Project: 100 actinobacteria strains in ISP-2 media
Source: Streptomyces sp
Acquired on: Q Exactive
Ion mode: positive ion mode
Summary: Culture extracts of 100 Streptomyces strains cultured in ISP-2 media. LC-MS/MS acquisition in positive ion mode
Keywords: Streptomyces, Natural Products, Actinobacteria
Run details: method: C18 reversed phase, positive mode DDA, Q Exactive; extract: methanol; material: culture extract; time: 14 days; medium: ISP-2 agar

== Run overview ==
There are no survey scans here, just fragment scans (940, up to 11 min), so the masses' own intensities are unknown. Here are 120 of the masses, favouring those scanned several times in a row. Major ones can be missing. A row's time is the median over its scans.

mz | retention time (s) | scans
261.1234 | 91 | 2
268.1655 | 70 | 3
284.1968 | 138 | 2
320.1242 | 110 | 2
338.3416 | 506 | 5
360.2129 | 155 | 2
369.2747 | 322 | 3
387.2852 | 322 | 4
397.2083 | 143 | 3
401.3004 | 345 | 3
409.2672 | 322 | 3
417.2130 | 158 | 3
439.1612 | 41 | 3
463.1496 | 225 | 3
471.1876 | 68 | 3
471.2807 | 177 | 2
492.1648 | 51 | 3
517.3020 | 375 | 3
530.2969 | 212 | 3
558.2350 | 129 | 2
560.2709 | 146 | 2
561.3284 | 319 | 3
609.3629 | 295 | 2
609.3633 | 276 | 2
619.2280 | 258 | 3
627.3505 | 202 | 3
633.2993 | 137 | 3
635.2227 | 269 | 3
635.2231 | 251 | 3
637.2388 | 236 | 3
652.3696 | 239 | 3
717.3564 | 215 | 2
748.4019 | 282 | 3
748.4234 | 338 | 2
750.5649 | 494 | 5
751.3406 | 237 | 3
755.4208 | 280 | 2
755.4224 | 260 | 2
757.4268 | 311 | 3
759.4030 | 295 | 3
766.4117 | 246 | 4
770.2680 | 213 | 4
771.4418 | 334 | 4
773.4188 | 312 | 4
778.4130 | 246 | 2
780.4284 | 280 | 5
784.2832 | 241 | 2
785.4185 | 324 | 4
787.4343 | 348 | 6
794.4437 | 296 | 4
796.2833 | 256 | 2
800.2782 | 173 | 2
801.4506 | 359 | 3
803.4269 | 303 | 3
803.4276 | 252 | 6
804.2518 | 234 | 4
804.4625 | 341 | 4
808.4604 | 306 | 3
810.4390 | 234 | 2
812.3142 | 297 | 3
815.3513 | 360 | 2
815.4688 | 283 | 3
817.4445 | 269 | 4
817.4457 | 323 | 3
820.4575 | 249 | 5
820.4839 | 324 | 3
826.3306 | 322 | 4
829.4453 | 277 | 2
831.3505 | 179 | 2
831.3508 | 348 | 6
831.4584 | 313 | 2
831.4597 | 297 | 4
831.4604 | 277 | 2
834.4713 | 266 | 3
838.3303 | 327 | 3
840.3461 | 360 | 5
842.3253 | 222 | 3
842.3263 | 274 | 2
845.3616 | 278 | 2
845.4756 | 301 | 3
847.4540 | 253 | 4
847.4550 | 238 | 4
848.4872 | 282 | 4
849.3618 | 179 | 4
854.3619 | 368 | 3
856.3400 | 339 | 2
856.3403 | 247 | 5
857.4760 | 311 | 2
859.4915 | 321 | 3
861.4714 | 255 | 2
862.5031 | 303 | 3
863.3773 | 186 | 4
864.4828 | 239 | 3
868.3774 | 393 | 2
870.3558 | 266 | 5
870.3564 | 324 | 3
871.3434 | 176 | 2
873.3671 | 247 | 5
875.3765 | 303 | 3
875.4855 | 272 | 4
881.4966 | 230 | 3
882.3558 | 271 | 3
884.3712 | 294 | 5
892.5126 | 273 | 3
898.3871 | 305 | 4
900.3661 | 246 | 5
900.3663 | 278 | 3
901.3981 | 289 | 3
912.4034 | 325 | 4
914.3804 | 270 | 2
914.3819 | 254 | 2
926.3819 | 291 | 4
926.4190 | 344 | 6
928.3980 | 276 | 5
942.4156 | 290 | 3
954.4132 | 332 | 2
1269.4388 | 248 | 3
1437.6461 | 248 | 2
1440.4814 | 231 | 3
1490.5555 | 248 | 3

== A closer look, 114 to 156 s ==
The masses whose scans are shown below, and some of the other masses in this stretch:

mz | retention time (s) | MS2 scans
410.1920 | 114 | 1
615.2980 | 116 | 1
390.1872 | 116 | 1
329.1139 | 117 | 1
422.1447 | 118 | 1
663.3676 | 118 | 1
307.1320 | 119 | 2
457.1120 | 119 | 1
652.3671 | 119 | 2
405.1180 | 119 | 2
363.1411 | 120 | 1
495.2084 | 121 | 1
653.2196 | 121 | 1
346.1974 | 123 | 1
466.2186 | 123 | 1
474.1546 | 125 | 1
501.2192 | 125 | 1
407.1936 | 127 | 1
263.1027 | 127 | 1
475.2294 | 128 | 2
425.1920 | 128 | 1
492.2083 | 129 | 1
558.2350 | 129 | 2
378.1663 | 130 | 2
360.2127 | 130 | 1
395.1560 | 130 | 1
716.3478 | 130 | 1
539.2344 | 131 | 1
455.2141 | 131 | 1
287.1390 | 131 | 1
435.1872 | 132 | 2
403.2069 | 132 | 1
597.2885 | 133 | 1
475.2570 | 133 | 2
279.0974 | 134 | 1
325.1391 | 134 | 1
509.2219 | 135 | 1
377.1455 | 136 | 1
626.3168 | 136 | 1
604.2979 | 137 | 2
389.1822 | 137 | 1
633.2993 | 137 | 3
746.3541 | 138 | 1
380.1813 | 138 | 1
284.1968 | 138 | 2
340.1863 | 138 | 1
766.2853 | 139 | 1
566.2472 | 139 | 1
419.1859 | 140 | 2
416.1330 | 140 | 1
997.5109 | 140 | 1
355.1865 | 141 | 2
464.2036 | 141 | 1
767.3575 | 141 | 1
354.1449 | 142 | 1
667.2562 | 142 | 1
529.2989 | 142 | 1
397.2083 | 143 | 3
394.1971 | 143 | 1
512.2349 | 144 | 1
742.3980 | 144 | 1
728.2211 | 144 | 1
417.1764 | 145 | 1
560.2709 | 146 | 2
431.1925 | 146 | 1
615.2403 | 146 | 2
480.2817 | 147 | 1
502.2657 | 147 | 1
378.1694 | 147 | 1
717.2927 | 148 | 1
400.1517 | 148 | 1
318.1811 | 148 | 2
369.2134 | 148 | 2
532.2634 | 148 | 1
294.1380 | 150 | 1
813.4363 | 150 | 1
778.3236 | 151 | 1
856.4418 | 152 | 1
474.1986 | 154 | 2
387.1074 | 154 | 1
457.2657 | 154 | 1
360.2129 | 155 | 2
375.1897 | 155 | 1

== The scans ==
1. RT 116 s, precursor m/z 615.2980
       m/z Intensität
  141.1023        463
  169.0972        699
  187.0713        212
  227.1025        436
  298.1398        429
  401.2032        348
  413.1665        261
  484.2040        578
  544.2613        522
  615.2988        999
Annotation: Best ion formula, uncertain: C26H43N6O11+.
Structure candidates for C26H42N6O11 [M+H]+, most likely first: CC(NC(=O)C1CCCN1C(=O)C(N)CCC(=O)O)C(=O)N1CCCC1C(=O)NC(C(=O)NC(C(=O)O)C(C)O)C(C)O, p=0.12 | CCC(C)C(NC(=O)C(C)NC(=O)C(CC(=O)O)NC(=O)C(C)NC(=O)C1CCCN1C(=O)C(N)CCC(=O)O)C(=O)O (in silico), p=0.05 | none of these, p=0.83
Assigned peaks: m/z 141.1023 C7H13N2O+ | m/z 169.0972 C8H13N2O2+ | m/z 187.0713 C7H11N2O4+ | m/z 227.1025 C10H15N2O4+ | m/z 298.1398 C13H20N3O5+ | m/z 413.1665 C17H25N4O8+ | m/z 484.2040 C20H30N5O9+ | m/z 544.2613 C23H38N5O10+ | m/z 615.2988 C26H43N6O11+ (precursor)

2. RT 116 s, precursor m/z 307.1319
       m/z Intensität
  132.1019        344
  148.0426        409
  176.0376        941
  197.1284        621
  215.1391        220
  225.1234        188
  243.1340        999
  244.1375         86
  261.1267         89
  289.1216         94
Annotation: C12H23N2O5S+; most likely C12H22N2O5S as [M+H]+. No structure assigned. Class: Carboxylic acids and derivatives.
Assigned peaks: m/z 132.1019 C6H14NO2+ | m/z 148.0426 C5H10NO2S+ | m/z 176.0376 C6H10NO3S+ | m/z 197.1284 C10H17N2O2+ | m/z 215.1391 C10H19N2O3+ | m/z 225.1234 C11H17N2O3+ | m/z 243.1340 C11H19N2O4+ | m/z 261.1267 C11H21N2O3S+ | m/z 289.1216 C12H21N2O4S+

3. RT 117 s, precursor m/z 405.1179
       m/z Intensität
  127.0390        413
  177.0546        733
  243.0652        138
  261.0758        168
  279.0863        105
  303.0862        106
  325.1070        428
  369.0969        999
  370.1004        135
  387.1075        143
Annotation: C20H21O9+; most likely C20H20O9 as [M+H]+. No structure assigned.
Assigned peaks: m/z 127.0390 C6H7O3+ | m/z 177.0546 C10H9O3+ | m/z 243.0652 C14H11O4+ | m/z 261.0758 C14H13O5+ | m/z 279.0863 C14H15O6+ | m/z 303.0862 C16H15O6+ | m/z 325.1070 C19H17O5+ | m/z 369.0969 C20H17O7+ | m/z 387.1075 C20H19O8+

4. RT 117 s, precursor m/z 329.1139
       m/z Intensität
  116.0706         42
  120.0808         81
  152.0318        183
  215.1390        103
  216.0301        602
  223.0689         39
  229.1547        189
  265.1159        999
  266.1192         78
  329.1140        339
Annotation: Appears at about the same time as scan 2, and the two masses fit one molecule, C12H22N2O5S, as [M+H]+ there and [M+Na]+ here. That would make the ion C12H22N2NaO5S+.
Assigned peaks: m/z 116.0706 C5H10NO2+ | m/z 120.0808 C8H10N+ | m/z 152.0318 C5H7NNaO3+ | m/z 215.1390 C10H19N2O3+ | m/z 216.0301 C6H11NNaO4S+ | m/z 229.1547 C11H21N2O3+ | m/z 265.1159 C11H18N2NaO4+ | m/z 329.1140 C12H22N2NaO5S+ (precursor)

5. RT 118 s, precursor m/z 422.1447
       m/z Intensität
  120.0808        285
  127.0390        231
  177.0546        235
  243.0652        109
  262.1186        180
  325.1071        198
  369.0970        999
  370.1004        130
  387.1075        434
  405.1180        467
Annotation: Elutes with scan 3, and together they fit one molecule, C20H20O9, as [M+H]+ there and [M+NH4]+ here. So this ion is probably C20H24NO9+.
Assigned peaks: m/z 127.0390 C6H7O3+ | m/z 177.0546 C10H9O3+ | m/z 243.0652 C14H11O4+ | m/z 262.1186 C15H18O4+• | m/z 325.1071 C19H17O5+ | m/z 369.0970 C20H17O7+ | m/z 387.1075 C20H19O8+ | m/z 405.1180 C20H21O9+

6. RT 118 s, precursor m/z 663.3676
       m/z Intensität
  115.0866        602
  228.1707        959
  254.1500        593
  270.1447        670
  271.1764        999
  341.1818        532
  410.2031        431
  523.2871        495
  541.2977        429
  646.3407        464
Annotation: Precursor loses NH3 to 646.3407. Low-mass fragments fit 115.0866 C5H11N2O+. No confident formula. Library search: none.

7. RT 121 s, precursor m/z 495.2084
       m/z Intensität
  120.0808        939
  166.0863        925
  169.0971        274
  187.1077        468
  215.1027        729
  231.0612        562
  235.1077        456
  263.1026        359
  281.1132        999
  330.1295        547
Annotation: C22H31N4O9+; most likely C22H30N4O9 as [M+H]+. No structure assigned. Class: Polypeptides.
Structure candidates for C22H30N4O9 [M+H]+, most likely first: CC(C)C(N)C(=O)NC(CC(=O)O)C(=O)NC(CC(=O)O)C(=O)NC(Cc1ccccc1)C(=O)O (in silico), p=0.16 | none of these, p=0.84
Assigned peaks: m/z 120.0808 C8H10N+ | m/z 166.0863 C9H12NO2+ | m/z 169.0971 C8H13N2O2+ | m/z 187.1077 C8H15N2O3+ | m/z 215.1027 C9H15N2O4+ | m/z 231.0612 C8H11N2O6+ | m/z 235.1077 C12H15N2O3+ | m/z 263.1026 C13H15N2O4+ | m/z 281.1132 C13H17N2O5+ | m/z 330.1295 C13H20N3O7+

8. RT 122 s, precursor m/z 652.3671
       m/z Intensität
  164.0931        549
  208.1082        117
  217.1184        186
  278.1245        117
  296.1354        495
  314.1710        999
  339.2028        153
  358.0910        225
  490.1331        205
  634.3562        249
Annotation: Best ion formula, uncertain: C30H50N7O9+.
Assigned peaks: m/z 164.0931 C7H10N5+ | m/z 208.1082 C10H14N3O2+ | m/z 217.1184 C9H17N2O4+ | m/z 634.3562 C30H48N7O8+

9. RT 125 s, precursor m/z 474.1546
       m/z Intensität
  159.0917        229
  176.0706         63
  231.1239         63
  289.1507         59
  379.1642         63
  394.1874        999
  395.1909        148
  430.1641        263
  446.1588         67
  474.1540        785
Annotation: Best ion formula, uncertain: C21H25N5O6P+.
Assigned peaks: m/z 159.0917 C10H11N2+ | m/z 176.0706 C10H10NO2+ | m/z 394.1874 C21H24N5O3+ | m/z 430.1641 C20H25N5O4P+ | m/z 446.1588 C20H25N5O5P+ | m/z 474.1540 C21H25N5O6P+ (precursor)

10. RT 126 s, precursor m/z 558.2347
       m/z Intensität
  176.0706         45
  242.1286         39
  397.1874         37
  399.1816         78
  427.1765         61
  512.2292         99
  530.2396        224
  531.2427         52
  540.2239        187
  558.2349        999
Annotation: Ion formula C30H32N5O6+; adduct and structure open.
Assigned peaks: m/z 176.0706 C10H10NO2+ | m/z 242.1286 C14H16N3O+ | m/z 397.1874 C21H25N4O4+ | m/z 427.1765 C25H23N4O3+ | m/z 512.2292 C29H30N5O4+ | m/z 530.2396 C29H32N5O5+ | m/z 540.2239 C30H30N5O5+ | m/z 558.2349 C30H32N5O6+ (precursor)

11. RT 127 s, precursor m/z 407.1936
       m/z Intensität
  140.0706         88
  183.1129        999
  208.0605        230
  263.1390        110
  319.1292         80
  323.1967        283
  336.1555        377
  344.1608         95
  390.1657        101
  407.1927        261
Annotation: Precursor loses NH3 to 390.1657. Candidate ion formulas, none certain: C19H27N4O6+ 0.34. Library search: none.

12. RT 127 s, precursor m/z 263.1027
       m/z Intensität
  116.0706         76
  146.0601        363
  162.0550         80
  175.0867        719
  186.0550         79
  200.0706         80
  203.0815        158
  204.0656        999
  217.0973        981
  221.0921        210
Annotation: C13H15N2O4+; most likely C13H14N2O4 as [M+H]+. No structure assigned. Class: Carboxylic acids and derivatives.
Assigned peaks: m/z 116.0706 C5H10NO2+ | m/z 146.0601 C9H8NO+ | m/z 162.0550 C9H8NO2+ | m/z 175.0867 C10H11N2O+ | m/z 186.0550 C11H8NO2+ | m/z 200.0706 C12H10NO2+ | m/z 203.0815 C11H11N2O2+ | m/z 204.0656 C11H10NO3+ | m/z 217.0973 C12H13N2O2+ | m/z 221.0921 C11H13N2O3+

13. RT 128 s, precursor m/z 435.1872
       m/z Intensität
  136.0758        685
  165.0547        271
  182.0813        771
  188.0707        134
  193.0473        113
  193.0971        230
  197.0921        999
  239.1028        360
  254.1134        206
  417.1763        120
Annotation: C20H27N4O7+; most likely C20H26N4O7 as [M+H]+. No structure assigned.
Assigned peaks: m/z 136.0758 C8H10NO+ | m/z 165.0547 C9H9O3+ | m/z 182.0813 C9H12NO3+ | m/z 188.0707 C11H10NO2+ | m/z 193.0473 C8H7N3O3+• | m/z 193.0971 C10H13N2O2+ | m/z 197.0921 C9H13N2O3+ | m/z 239.1028 C11H15N2O4+ | m/z 254.1134 C11H16N3O4+ | m/z 417.1763 C20H25N4O6+

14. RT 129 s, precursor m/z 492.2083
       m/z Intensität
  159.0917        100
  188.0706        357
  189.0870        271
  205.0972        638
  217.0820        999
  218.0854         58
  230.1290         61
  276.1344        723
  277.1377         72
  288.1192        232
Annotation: C22H30N5O8+; most likely C22H29N5O8 as [M+H]+. No structure assigned. Class: Polypeptides.
Structure candidates for C22H29N5O8 [M+H]+, most likely first: CC(NC(=O)C(CCC(=O)O)NC(=O)C(N)CO)C(=O)NC(Cc1c[nH]c2ccccc12)C(=O)O (in silico), p=0.12 | CC(NC(=O)C(CC(=O)O)NC(=O)C(N)C(C)O)C(=O)NC(Cc1c[nH]c2ccccc12)C(=O)O (in silico), p=0.03 | none of these, p=0.85
Assigned peaks: m/z 159.0917 C10H11N2+ | m/z 188.0706 C11H10NO2+ | m/z 189.0870 C7H13N2O4+ | m/z 205.0972 C11H13N2O2+ | m/z 217.0820 C8H13N2O5+ | m/z 230.1290 C13H16N3O+ | m/z 276.1344 C14H18N3O3+ | m/z 288.1192 C11H18N3O6+

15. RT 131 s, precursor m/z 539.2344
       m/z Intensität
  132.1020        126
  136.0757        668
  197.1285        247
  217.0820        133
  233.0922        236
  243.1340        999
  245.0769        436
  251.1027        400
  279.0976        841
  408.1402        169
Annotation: C24H35N4O10+; most likely C24H34N4O10 as [M+H]+. No structure assigned. Class: Polypeptides.
Assigned peaks: m/z 132.1020 C6H14NO2+ | m/z 136.0757 C8H10NO+ | m/z 197.1285 C10H17N2O2+ | m/z 217.0820 C8H13N2O5+ | m/z 233.0922 C12H13N2O3+ | m/z 243.1340 C11H19N2O4+ | m/z 245.0769 C9H13N2O6+ | m/z 251.1027 C12H15N2O4+ | m/z 279.0976 C13H15N2O5+ | m/z 408.1402 C18H22N3O8+

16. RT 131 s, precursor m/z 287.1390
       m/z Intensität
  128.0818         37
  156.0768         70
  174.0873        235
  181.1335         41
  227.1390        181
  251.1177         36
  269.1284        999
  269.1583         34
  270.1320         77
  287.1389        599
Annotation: Best ion formula, uncertain: C16H19N2O3+.
Structure candidates for C16H18N2O3 [M+H]+, most likely first: OCC(O)C(O)CCc1nccc2c1[nH]c1ccccc12 (in silico), p=0.12 | Epiisopiloturine, Cn1cnc(CC2COC(=O)C2C(O)c2ccccc2)c1, p=0.05 | Pilosine, Cn1cncc1CC1COC(=O)C1C(O)c1ccccc1, p=0.04 | none of these, p=0.79
Assigned peaks: m/z 269.1284 C16H17N2O2+ | m/z 287.1389 C16H19N2O3+ (precursor)

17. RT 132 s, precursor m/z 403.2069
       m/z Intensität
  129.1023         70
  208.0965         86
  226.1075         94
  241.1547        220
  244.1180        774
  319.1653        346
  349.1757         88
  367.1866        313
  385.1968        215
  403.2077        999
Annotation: C18H31N2O8+; most likely C18H30N2O8 as [M+H]+. No structure assigned. Class: Carboxylic acids and derivatives.
Assigned peaks: m/z 129.1023 C6H13N2O+ | m/z 208.0965 C11H14NO3+ | m/z 226.1075 C11H16NO4+ | m/z 241.1547 C12H21N2O3+ | m/z 244.1180 C11H18NO5+ | m/z 319.1653 C17H23N2O4+ | m/z 349.1757 C18H25N2O5+ | m/z 367.1866 C18H27N2O6+ | m/z 385.1968 C18H29N2O7+ | m/z 403.2077 C18H31N2O8+ (precursor)

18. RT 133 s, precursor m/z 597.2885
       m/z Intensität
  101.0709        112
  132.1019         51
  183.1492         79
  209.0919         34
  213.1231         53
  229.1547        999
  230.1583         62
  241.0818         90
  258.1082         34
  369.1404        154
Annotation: C26H41N6O10+; most likely C26H40N6O10 as [M+H]+. No structure assigned.
Structure candidates for C26H40N6O10 [M+H]+, most likely first: CCC(C)C(NC(=O)C1CCCN1C(=O)C(CCC(N)=O)NC(=O)C(CCC(=O)O)NC(=O)C1CCC(=O)N1)C(=O)O (in silico), p=0.11 | CC(C)CC(NC(=O)C1CCCN1C(=O)C(CCC(N)=O)NC(=O)C(CCC(=O)O)NC(=O)C1CCC(=O)N1)C(=O)O (in silico), p=0.03 | none of these, p=0.86
Assigned peaks: m/z 101.0709 C4H9N2O+ | m/z 132.1019 C6H14NO2+ | m/z 183.1492 C10H19N2O+ | m/z 213.1231 C10H17N2O3+ | m/z 229.1547 C11H21N2O3+ | m/z 241.0818 C10H13N2O5+ | m/z 369.1404 C15H21N4O7+

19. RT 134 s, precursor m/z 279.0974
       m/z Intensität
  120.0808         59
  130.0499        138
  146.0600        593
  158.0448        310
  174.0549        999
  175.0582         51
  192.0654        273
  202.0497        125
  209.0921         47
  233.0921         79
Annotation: Ion formula C13H15N2O5+; adduct and structure open. Class: Organooxygen compounds.
Assigned peaks: m/z 120.0808 C8H10N+ | m/z 130.0499 C5H8NO3+ | m/z 146.0600 C9H8NO+ | m/z 158.0448 C6H8NO4+ | m/z 174.0549 C10H8NO2+ | m/z 192.0654 C10H10NO3+ | m/z 202.0497 C11H8NO3+ | m/z 209.0921 C10H13N2O3+ | m/z 233.0921 C12H13N2O3+

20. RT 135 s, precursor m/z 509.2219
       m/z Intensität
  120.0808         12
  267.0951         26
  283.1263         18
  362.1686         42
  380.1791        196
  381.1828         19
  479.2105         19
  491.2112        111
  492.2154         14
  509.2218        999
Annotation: C21H34N4NaO9+; most likely C21H34N4O9 as [M+Na]+. No structure assigned. Class: Polypeptides.
Assigned peaks: m/z 120.0808 C8H10N+ | m/z 267.0951 C10H16N2NaO5+ | m/z 362.1686 C16H25N3NaO5+ | m/z 380.1791 C16H27N3NaO6+ | m/z 479.2105 C20H32N4NaO8+ | m/z 491.2112 C21H32N4NaO8+ | m/z 509.2218 C21H34N4NaO9+ (precursor)

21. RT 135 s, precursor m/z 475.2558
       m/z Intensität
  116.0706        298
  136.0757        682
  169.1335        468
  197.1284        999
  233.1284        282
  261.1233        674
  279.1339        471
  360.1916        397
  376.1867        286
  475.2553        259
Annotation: C24H35N4O6+; most likely C24H34N4O6 as [M+H]+. No structure assigned. Class: Polypeptides.
Structure candidates for C24H34N4O6 [M+H]+, most likely first: CC(C)C(N)C(=O)N1CCCC1C(=O)NC(Cc1ccc(O)cc1)C(=O)N1CCCC1C(=O)O (in silico), p=0.23 | none of these, p=0.77
Assigned peaks: m/z 116.0706 C5H10NO2+ | m/z 136.0757 C8H10NO+ | m/z 169.1335 C9H17N2O+ | m/z 197.1284 C10H17N2O2+ | m/z 233.1284 C13H17N2O2+ | m/z 261.1233 C14H17N2O3+ | m/z 279.1339 C14H19N2O4+ | m/z 360.1916 C19H26N3O4+ | m/z 376.1867 C19H26N3O5+ | m/z 475.2553 C24H35N4O6+ (precursor)

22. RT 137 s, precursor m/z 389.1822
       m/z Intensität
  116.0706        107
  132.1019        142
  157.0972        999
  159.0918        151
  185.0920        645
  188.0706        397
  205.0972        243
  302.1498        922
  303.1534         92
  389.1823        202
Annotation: Tentatively NC(CO)C(=O)N1CCCC1C(=O)NC(Cc1c[nH]c2ccccc12)C(=O)O or a related isomer (C19H24N4O5, [M+H]+). Class: Carboxylic acids and derivatives.
Structure candidates for C19H24N4O5 [M+H]+, most likely first: NC(CO)C(=O)N1CCCC1C(=O)NC(Cc1c[nH]c2ccccc12)C(=O)O, p=0.29 | none of these, p=0.71
Assigned peaks: m/z 116.0706 C5H10NO2+ | m/z 132.1019 C6H14NO2+ | m/z 157.0972 C7H13N2O2+ | m/z 159.0918 C10H11N2+ | m/z 185.0920 C8H13N2O3+ | m/z 188.0706 C11H10NO2+ | m/z 205.0972 C11H13N2O2+ | m/z 302.1498 C16H20N3O3+ | m/z 389.1823 C19H25N4O5+ (precursor)

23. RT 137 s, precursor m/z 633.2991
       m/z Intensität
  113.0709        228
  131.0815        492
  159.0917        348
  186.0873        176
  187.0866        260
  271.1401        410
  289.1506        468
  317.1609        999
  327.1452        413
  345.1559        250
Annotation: Low-mass fragments fit 159.0917 C10H11N2+, 131.0815 C5H11N2O2+, 113.0709 C5H9N2O+. Possible markers: 159.0917 (tryptophan immonium). Candidate ion formulas, none certain: C28H41N8O9+ 0.09. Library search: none.

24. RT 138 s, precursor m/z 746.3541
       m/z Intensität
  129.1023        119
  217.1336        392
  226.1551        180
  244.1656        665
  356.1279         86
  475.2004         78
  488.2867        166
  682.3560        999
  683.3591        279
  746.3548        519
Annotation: C35H52N7O9S+; most likely C35H51N7O9S as [M+H]+. No structure assigned. Class: Polypeptides.
Structure candidates for C35H51N7O9S [M+H]+, most likely first: CS(=O)CCC(NC(=O)C1CCC(=O)N1)C(=O)N1CCCC1C(=O)NC(Cc1ccccc1)C(=O)N1CCCC1C(=O)NC(CCCCN)C(=O)O (in silico), p=0.20 | none of these, p=0.80
Assigned peaks: m/z 129.1023 C6H13N2O+ | m/z 217.1336 C13H17N2O+ | m/z 226.1551 C11H20N3O2+ | m/z 244.1656 C11H22N3O3+ | m/z 746.3548 C35H52N7O9S+ (precursor)

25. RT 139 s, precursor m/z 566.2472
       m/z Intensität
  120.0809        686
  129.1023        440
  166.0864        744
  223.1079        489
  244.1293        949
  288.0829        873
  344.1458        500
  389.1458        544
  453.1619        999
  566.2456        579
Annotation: C25H36N5O10+; most likely C25H35N5O10 as [M+H]+. No structure assigned. Class: Polypeptides.
Assigned peaks: m/z 120.0809 C8H10N+ | m/z 129.1023 C6H13N2O+ | m/z 166.0864 C9H12NO2+ | m/z 223.1079 C11H15N2O3+ | m/z 244.1293 C10H18N3O4+ | m/z 288.0829 C10H14N3O7+ | m/z 344.1458 C14H22N3O7+ | m/z 453.1619 C19H25N4O9+ | m/z 566.2456 C25H36N5O10+ (precursor)

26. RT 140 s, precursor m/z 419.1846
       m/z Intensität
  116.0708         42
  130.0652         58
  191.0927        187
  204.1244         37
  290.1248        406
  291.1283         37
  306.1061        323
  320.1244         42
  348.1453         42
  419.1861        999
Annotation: Low-mass fragments fit 130.0652 C9H8N+, 116.0708 C5H10NO2+. No confident formula. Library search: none.

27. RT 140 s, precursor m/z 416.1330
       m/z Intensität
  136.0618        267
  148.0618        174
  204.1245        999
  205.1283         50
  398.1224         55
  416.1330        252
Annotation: C15H23N5O7P+; most likely C15H22N5O7P as [M+H]+. No structure assigned. Class: Purine nucleotides.
Structure candidates for C15H22N5O7P [M+H]+, most likely first: CC(C)=CCNc1ncnc2c1ncn2C1OC(CO)C(OP(=O)(O)O)C1O (in silico), p=0.13 | CC(C)=CCNc1ncnc2c1ncn2C1OC(CO)C(O)C1OP(=O)(O)O (in silico), p=0.03 | none of these, p=0.84
Assigned peaks: m/z 136.0618 C5H6N5+ | m/z 148.0618 C6H6N5+ | m/z 204.1245 C10H14N5+ | m/z 398.1224 C15H21N5O6P+ | m/z 416.1330 C15H23N5O7P+ (precursor)

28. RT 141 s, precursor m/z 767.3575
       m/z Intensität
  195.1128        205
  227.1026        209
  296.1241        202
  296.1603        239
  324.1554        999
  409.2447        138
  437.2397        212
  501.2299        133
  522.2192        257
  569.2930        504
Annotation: C33H51N8O13+; most likely C33H50N8O13 as [M+H]+. No structure assigned. Class: Polypeptides.
Assigned peaks: m/z 195.1128 C10H15N2O2+ | m/z 227.1026 C10H15N2O4+

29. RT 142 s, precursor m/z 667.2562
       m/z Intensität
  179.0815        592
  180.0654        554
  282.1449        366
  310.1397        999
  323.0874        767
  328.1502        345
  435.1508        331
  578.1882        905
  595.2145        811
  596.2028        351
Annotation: Candidate ion formulas, none certain: C27H43N2O17+ 0.17. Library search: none.

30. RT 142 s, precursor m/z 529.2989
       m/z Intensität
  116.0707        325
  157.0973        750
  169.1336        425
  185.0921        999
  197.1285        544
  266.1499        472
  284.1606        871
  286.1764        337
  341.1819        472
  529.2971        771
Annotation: Best ion formula, uncertain: C23H41N6O8+.
Assigned peaks: m/z 116.0707 C5H10NO2+ | m/z 157.0973 C7H13N2O2+ | m/z 169.1336 C9H17N2O+ | m/z 185.0921 C8H13N2O3+ | m/z 197.1285 C10H17N2O2+ | m/z 266.1499 C13H20N3O3+ | m/z 284.1606 C13H22N3O4+ | m/z 286.1764 C13H24N3O4+ | m/z 341.1819 C15H25N4O5+ | m/z 529.2971 C23H41N6O8+ (precursor)

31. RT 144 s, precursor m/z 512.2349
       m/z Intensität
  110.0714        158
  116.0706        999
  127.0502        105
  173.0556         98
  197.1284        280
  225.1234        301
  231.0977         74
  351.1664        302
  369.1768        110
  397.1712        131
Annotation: Low-mass fragments fit 173.0556 C6H9N2O4+, 127.0502 C5H7N2O2+, 116.0706 C5H10NO2+. No confident formula. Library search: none.

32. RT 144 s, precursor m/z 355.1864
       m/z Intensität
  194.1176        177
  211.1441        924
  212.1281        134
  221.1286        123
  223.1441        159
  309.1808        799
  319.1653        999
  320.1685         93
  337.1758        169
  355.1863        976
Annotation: C17H27N2O6+; most likely C17H26N2O6 as [M+H]+. No structure assigned.
Structure candidates for C17H26N2O6 [M+H]+, most likely first: CC(C)CC1C(=O)N2CCCC2C2(O)OC(C(=O)O)(C(C)C)C(=O)N12, p=0.43 | CC(C)(CO)C(O)C(=O)NCCC(=O)NCCc1ccc(O)c(O)c1, p=0.03 | none of these, p=0.54
Assigned peaks: m/z 194.1176 C11H16NO2+ | m/z 211.1441 C11H19N2O2+ | m/z 212.1281 C11H18NO3+ | m/z 221.1286 C12H17N2O2+ | m/z 223.1441 C12H19N2O2+ | m/z 309.1808 C16H25N2O4+ | m/z 319.1653 C17H23N2O4+ | m/z 337.1758 C17H25N2O5+ | m/z 355.1863 C17H27N2O6+ (precursor)

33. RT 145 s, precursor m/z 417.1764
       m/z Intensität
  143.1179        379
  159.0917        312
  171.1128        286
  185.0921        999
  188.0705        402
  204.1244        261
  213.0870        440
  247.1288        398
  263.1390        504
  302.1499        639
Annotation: C20H25N4O6+; most likely C20H24N4O6 as [M+H]+. No structure assigned.
Structure candidates for C20H24N4O6 [M+H]+, most likely first: NC(CC(=O)O)C(=O)N1CCCC1C(=O)NC(Cc1c[nH]c2ccccc12)C(=O)O, p=0.11 | O=C(O)CC(NC(=O)C1CCCN1)C(=O)NC(Cc1c[nH]c2ccccc12)C(=O)O, p=0.07 | CC=C(NC(=O)CNC(=O)C(C)O)C(=O)NC(Cc1c[nH]c2ccccc12)C(=O)O (in silico), p=0.03 | none of these, p=0.79
Assigned peaks: m/z 143.1179 C7H15N2O+ | m/z 159.0917 C10H11N2+ | m/z 171.1128 C8H15N2O2+ | m/z 185.0921 C8H13N2O3+ | m/z 188.0705 C11H10NO2+ | m/z 213.0870 C9H13N2O4+ | m/z 247.1288 C10H19N2O5+ | m/z 263.1390 C14H19N2O3+ | m/z 302.1499 C16H20N3O3+

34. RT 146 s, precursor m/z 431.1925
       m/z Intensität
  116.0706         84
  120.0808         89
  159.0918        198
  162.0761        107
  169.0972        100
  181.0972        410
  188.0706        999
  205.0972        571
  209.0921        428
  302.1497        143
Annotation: Best ion formula, uncertain: C21H27N4O6+.
Assigned peaks: m/z 116.0706 C5H10NO2+ | m/z 120.0808 C8H10N+ | m/z 159.0918 C10H11N2+ | m/z 162.0761 C6H12NO4+ | m/z 169.0972 C8H13N2O2+ | m/z 181.0972 C9H13N2O2+ | m/z 188.0706 C11H10NO2+ | m/z 205.0972 C11H13N2O2+ | m/z 209.0921 C10H13N2O3+ | m/z 302.1497 C16H20N3O3+

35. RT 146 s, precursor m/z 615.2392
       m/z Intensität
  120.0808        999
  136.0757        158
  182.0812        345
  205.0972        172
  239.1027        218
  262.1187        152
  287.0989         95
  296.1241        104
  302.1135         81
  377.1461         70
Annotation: C28H35N6O10+; most likely C28H34N6O10 as [M+H]+. No structure assigned. Class: Polypeptides.
Assigned peaks: m/z 120.0808 C8H10N+ | m/z 136.0757 C8H10NO+ | m/z 182.0812 C9H12NO3+ | m/z 205.0972 C11H13N2O2+ | m/z 262.1187 C13H16N3O3+ | m/z 296.1241 C13H18N3O5+ | m/z 302.1135 C15H16N3O4+

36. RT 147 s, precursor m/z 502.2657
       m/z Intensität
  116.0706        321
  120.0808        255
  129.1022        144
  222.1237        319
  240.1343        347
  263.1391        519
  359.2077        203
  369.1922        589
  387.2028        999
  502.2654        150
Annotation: C25H36N5O6+; most likely C25H35N5O6 as [M+H]+. No structure assigned.
Structure candidates for C25H35N5O6 [M+H]+, most likely first: NCCCCC(NC(=O)C1CCC(=O)N1)C(=O)NC(Cc1ccccc1)C(=O)N1CCCC1C(=O)O (in silico), p=0.20 | none of these, p=0.80
Assigned peaks: m/z 116.0706 C5H10NO2+ | m/z 120.0808 C8H10N+ | m/z 129.1022 C6H13N2O+ | m/z 222.1237 C11H16N3O2+ | m/z 240.1343 C11H18N3O3+ | m/z 263.1391 C14H19N2O3+ | m/z 359.2077 C19H27N4O3+ | m/z 369.1922 C20H25N4O3+ | m/z 387.2028 C20H27N4O4+ | m/z 502.2654 C25H36N5O6+ (precursor)

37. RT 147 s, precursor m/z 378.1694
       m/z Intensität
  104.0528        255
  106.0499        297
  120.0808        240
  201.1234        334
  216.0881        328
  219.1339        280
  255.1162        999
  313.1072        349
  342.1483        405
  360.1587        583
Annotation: Best ion formula, uncertain: C15H28N3O6S+.
Assigned peaks: m/z 104.0528 C4H10NS+ | m/z 106.0499 C3H8NO3+ | m/z 120.0808 C8H10N+ | m/z 201.1234 C9H17N2O3+ | m/z 219.1339 C9H19N2O4+ | m/z 255.1162 C12H19N2O2S+ | m/z 342.1483 C15H24N3O4S+ | m/z 360.1587 C15H26N3O5S+

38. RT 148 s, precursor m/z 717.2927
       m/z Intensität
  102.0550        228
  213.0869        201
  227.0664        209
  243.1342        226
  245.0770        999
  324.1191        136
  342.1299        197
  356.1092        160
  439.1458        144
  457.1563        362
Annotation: C29H45N6O15+; most likely C29H44N6O15 as [M+H]+. No structure assigned.
Assigned peaks: m/z 102.0550 C4H8NO2+ | m/z 213.0869 C9H13N2O4+ | m/z 324.1191 C14H18N3O6+ | m/z 342.1299 C14H20N3O7+ | m/z 356.1092 C14H18N3O8+

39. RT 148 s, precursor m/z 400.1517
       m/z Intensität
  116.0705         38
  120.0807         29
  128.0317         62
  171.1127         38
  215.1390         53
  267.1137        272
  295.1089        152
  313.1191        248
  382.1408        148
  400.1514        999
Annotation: Best ion formula, uncertain: C15H27N3NaO6S+.
Assigned peaks: m/z 116.0705 C5H10NO2+ | m/z 120.0807 C8H10N+ | m/z 128.0317 C3H7NNaO3+ | m/z 171.1127 C8H15N2O2+ | m/z 215.1390 C10H19N2O3+ | m/z 267.1137 C11H20N2NaO2S+ | m/z 295.1089 C12H20N2NaO3S+ | m/z 313.1191 C12H22N2NaO4S+ | m/z 382.1408 C15H25N3NaO5S+ | m/z 400.1514 C15H27N3NaO6S+ (precursor)

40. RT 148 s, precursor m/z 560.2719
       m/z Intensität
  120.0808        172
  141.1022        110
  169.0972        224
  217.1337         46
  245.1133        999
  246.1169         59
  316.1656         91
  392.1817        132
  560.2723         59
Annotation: [M+H]+ of C27H37N5O8; probably CC(N)C(=O)N1CCCC1C(=O)NC(Cc1ccccc1)C(=O)N1CCCC1C(=O)NC(CCC(=O)O)C(=O)O or a near isomer. Class: Polypeptides.
Assigned peaks: m/z 120.0808 C8H10N+ | m/z 141.1022 C7H13N2O+ | m/z 169.0972 C8H13N2O2+ | m/z 217.1337 C13H17N2O+ | m/z 245.1133 C10H17N2O5+ | m/z 316.1656 C17H22N3O3+ | m/z 392.1817 C19H26N3O6+ | m/z 560.2723 C27H38N5O8+ (precursor)

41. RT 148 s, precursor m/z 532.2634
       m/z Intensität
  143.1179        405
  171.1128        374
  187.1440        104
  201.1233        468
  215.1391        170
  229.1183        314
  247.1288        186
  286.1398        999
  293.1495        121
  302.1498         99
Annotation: Best ion formula, uncertain: C22H38N5O10+. This scan alone may not settle the call.
Assigned peaks: m/z 143.1179 C7H15N2O+ | m/z 171.1128 C8H15N2O2+ | m/z 187.1440 C9H19N2O2+ | m/z 201.1233 C9H17N2O3+ | m/z 215.1391 C10H19N2O3+ | m/z 229.1183 C10H17N2O4+ | m/z 247.1288 C10H19N2O5+ | m/z 286.1398 C12H20N3O5+ | m/z 293.1495 C15H21N2O4+

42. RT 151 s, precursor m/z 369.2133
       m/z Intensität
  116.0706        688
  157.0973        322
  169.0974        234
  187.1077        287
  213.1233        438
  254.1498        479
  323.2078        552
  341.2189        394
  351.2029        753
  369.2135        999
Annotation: Ion formula C17H29N4O5+; adduct and structure open.
Assigned peaks: m/z 116.0706 C5H10NO2+ | m/z 157.0973 C7H13N2O2+ | m/z 169.0974 C8H13N2O2+ | m/z 187.1077 C8H15N2O3+ | m/z 213.1233 C10H17N2O3+ | m/z 254.1498 C12H20N3O3+ | m/z 323.2078 C16H27N4O3+ | m/z 341.2189 C16H29N4O4+ | m/z 351.2029 C17H27N4O4+ | m/z 369.2135 C17H29N4O5+ (precursor)

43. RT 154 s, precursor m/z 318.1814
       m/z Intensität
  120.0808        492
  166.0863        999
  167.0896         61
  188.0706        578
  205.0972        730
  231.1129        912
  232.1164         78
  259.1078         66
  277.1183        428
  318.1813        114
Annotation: [M+H]+ of C17H23N3O3; probably H-ile-trp-oh, CCC(C)C(N)C(=O)NC(Cc1c[nH]c2ccccc12)C(=O)O or a near isomer. Class: Carboxylic acids and derivatives.
Structure candidates for C17H23N3O3 [M+H]+, most likely first: H-ile-trp-oh, CCC(C)C(N)C(=O)NC(Cc1c[nH]c2ccccc12)C(=O)O, p=0.07 | Leu-Trp, CC(C)CC(N)C(=O)NC(Cc1c[nH]c2ccccc12)C(=O)O, p=0.03 | none of these, p=0.90
Assigned peaks: m/z 120.0808 C8H10N+ | m/z 166.0863 C9H12NO2+ | m/z 188.0706 C11H10NO2+ | m/z 205.0972 C11H13N2O2+ | m/z 231.1129 C13H15N2O2+ | m/z 259.1078 C14H15N2O3+ | m/z 318.1813 C17H24N3O3+ (precursor)

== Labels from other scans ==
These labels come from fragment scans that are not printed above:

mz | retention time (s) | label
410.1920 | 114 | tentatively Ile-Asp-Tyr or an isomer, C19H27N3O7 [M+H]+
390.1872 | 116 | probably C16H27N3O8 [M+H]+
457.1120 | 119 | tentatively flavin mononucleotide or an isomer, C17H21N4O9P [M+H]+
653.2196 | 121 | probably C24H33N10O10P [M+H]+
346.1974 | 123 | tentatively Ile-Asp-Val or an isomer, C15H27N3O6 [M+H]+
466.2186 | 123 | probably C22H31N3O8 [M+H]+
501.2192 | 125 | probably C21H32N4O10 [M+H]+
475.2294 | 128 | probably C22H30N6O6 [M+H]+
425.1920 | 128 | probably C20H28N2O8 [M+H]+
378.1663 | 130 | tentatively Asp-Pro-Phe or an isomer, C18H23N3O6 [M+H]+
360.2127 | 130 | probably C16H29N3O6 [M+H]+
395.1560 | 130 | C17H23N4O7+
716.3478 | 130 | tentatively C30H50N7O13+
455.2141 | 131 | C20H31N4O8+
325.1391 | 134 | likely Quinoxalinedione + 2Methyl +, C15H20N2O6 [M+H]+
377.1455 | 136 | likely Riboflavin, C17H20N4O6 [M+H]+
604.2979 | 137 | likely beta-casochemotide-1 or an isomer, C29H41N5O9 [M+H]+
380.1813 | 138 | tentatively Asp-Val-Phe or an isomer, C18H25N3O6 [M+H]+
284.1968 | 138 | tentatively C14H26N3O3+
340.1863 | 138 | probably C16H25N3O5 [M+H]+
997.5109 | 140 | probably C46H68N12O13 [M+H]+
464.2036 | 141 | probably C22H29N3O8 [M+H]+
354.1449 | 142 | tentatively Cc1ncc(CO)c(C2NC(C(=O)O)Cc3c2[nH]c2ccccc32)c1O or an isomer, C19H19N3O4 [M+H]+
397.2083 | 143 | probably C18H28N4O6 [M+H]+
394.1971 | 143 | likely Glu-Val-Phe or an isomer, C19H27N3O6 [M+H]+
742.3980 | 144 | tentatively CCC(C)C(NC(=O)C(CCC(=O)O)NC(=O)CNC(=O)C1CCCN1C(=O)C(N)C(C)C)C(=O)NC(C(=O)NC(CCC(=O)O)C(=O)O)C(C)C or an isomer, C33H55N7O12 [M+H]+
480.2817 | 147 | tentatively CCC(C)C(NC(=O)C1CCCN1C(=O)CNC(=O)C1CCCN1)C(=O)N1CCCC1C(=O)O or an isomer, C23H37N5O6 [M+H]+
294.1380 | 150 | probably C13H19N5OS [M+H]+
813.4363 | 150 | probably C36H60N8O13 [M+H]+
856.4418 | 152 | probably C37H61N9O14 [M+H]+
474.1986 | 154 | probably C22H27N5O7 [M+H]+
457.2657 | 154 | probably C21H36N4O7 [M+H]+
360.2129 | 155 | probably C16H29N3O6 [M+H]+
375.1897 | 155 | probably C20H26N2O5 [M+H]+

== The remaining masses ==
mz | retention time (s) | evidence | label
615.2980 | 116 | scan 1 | tentatively C26H43N6O11+
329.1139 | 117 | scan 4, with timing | probably [M+Na]+ of the molecule that gives 307.1320 (C12H22N2O5S)
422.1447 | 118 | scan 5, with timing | probably [M+NH4]+ of the molecule that gives 405.1180 (C20H20O9)
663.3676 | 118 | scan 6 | unlabelled
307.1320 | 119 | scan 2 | probably C12H22N2O5S [M+H]+
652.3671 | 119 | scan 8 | tentatively C30H50N7O9+
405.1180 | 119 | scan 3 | probably C20H20O9 [M+H]+
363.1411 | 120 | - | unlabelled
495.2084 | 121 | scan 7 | probably C22H30N4O9 [M+H]+
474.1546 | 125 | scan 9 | tentatively C21H25N5O6P+
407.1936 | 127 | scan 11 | unlabelled
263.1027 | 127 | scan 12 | probably C13H14N2O4 [M+H]+
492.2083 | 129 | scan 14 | probably C22H29N5O8 [M+H]+
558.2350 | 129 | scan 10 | C30H32N5O6+
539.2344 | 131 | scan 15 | probably C24H34N4O10 [M+H]+
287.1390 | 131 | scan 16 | tentatively C16H19N2O3+
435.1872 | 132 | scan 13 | probably C20H26N4O7 [M+H]+
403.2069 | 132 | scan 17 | probably C18H30N2O8 [M+H]+
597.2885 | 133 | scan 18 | probably C26H40N6O10 [M+H]+
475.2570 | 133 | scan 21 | probably C24H34N4O6 [M+H]+
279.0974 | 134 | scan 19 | C13H15N2O5+
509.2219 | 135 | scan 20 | probably C21H34N4O9 [M+Na]+
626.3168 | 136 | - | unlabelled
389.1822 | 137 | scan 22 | tentatively NC(CO)C(=O)N1CCCC1C(=O)NC(Cc1c[nH]c2ccccc12)C(=O)O or an isomer, C19H24N4O5 [M+H]+
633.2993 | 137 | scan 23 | unlabelled
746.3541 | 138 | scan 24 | probably C35H51N7O9S [M+H]+
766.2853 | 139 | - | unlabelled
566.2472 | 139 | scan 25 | probably C25H35N5O10 [M+H]+
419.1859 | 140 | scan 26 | unlabelled
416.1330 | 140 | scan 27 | probably C15H22N5O7P [M+H]+
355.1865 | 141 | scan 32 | probably C17H26N2O6 [M+H]+
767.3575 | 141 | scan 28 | probably C33H50N8O13 [M+H]+
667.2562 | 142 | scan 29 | unlabelled
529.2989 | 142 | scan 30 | tentatively C23H41N6O8+
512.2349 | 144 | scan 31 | unlabelled
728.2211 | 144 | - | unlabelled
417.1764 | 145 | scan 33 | probably C20H24N4O6 [M+H]+
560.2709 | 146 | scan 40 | likely CC(N)C(=O)N1CCCC1C(=O)NC(Cc1ccccc1)C(=O)N1CCCC1C(=O)NC(CCC(=O)O)C(=O)O or an isomer, C27H37N5O8 [M+H]+
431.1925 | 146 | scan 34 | tentatively C21H27N4O6+
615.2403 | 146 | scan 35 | probably C28H34N6O10 [M+H]+
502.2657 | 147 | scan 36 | probably C25H35N5O6 [M+H]+
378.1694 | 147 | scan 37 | tentatively C15H28N3O6S+
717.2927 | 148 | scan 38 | probably C29H44N6O15 [M+H]+
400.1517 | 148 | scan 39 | tentatively C15H27N3NaO6S+
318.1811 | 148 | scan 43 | likely H-ile-trp-oh or an isomer, C17H23N3O3 [M+H]+
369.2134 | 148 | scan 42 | C17H29N4O5+
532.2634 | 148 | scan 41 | tentatively C22H38N5O10+
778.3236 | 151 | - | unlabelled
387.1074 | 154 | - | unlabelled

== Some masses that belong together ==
- At 119 s, 2 masses probably come from one molecule, C12H22N2O5S: 307.1320 [M+H]+ and 329.1139 [M+Na]+.
- At 119 s, 2 masses probably come from one molecule, C20H20O9: 405.1180 [M+H]+ and 422.1447 [M+NH4]+.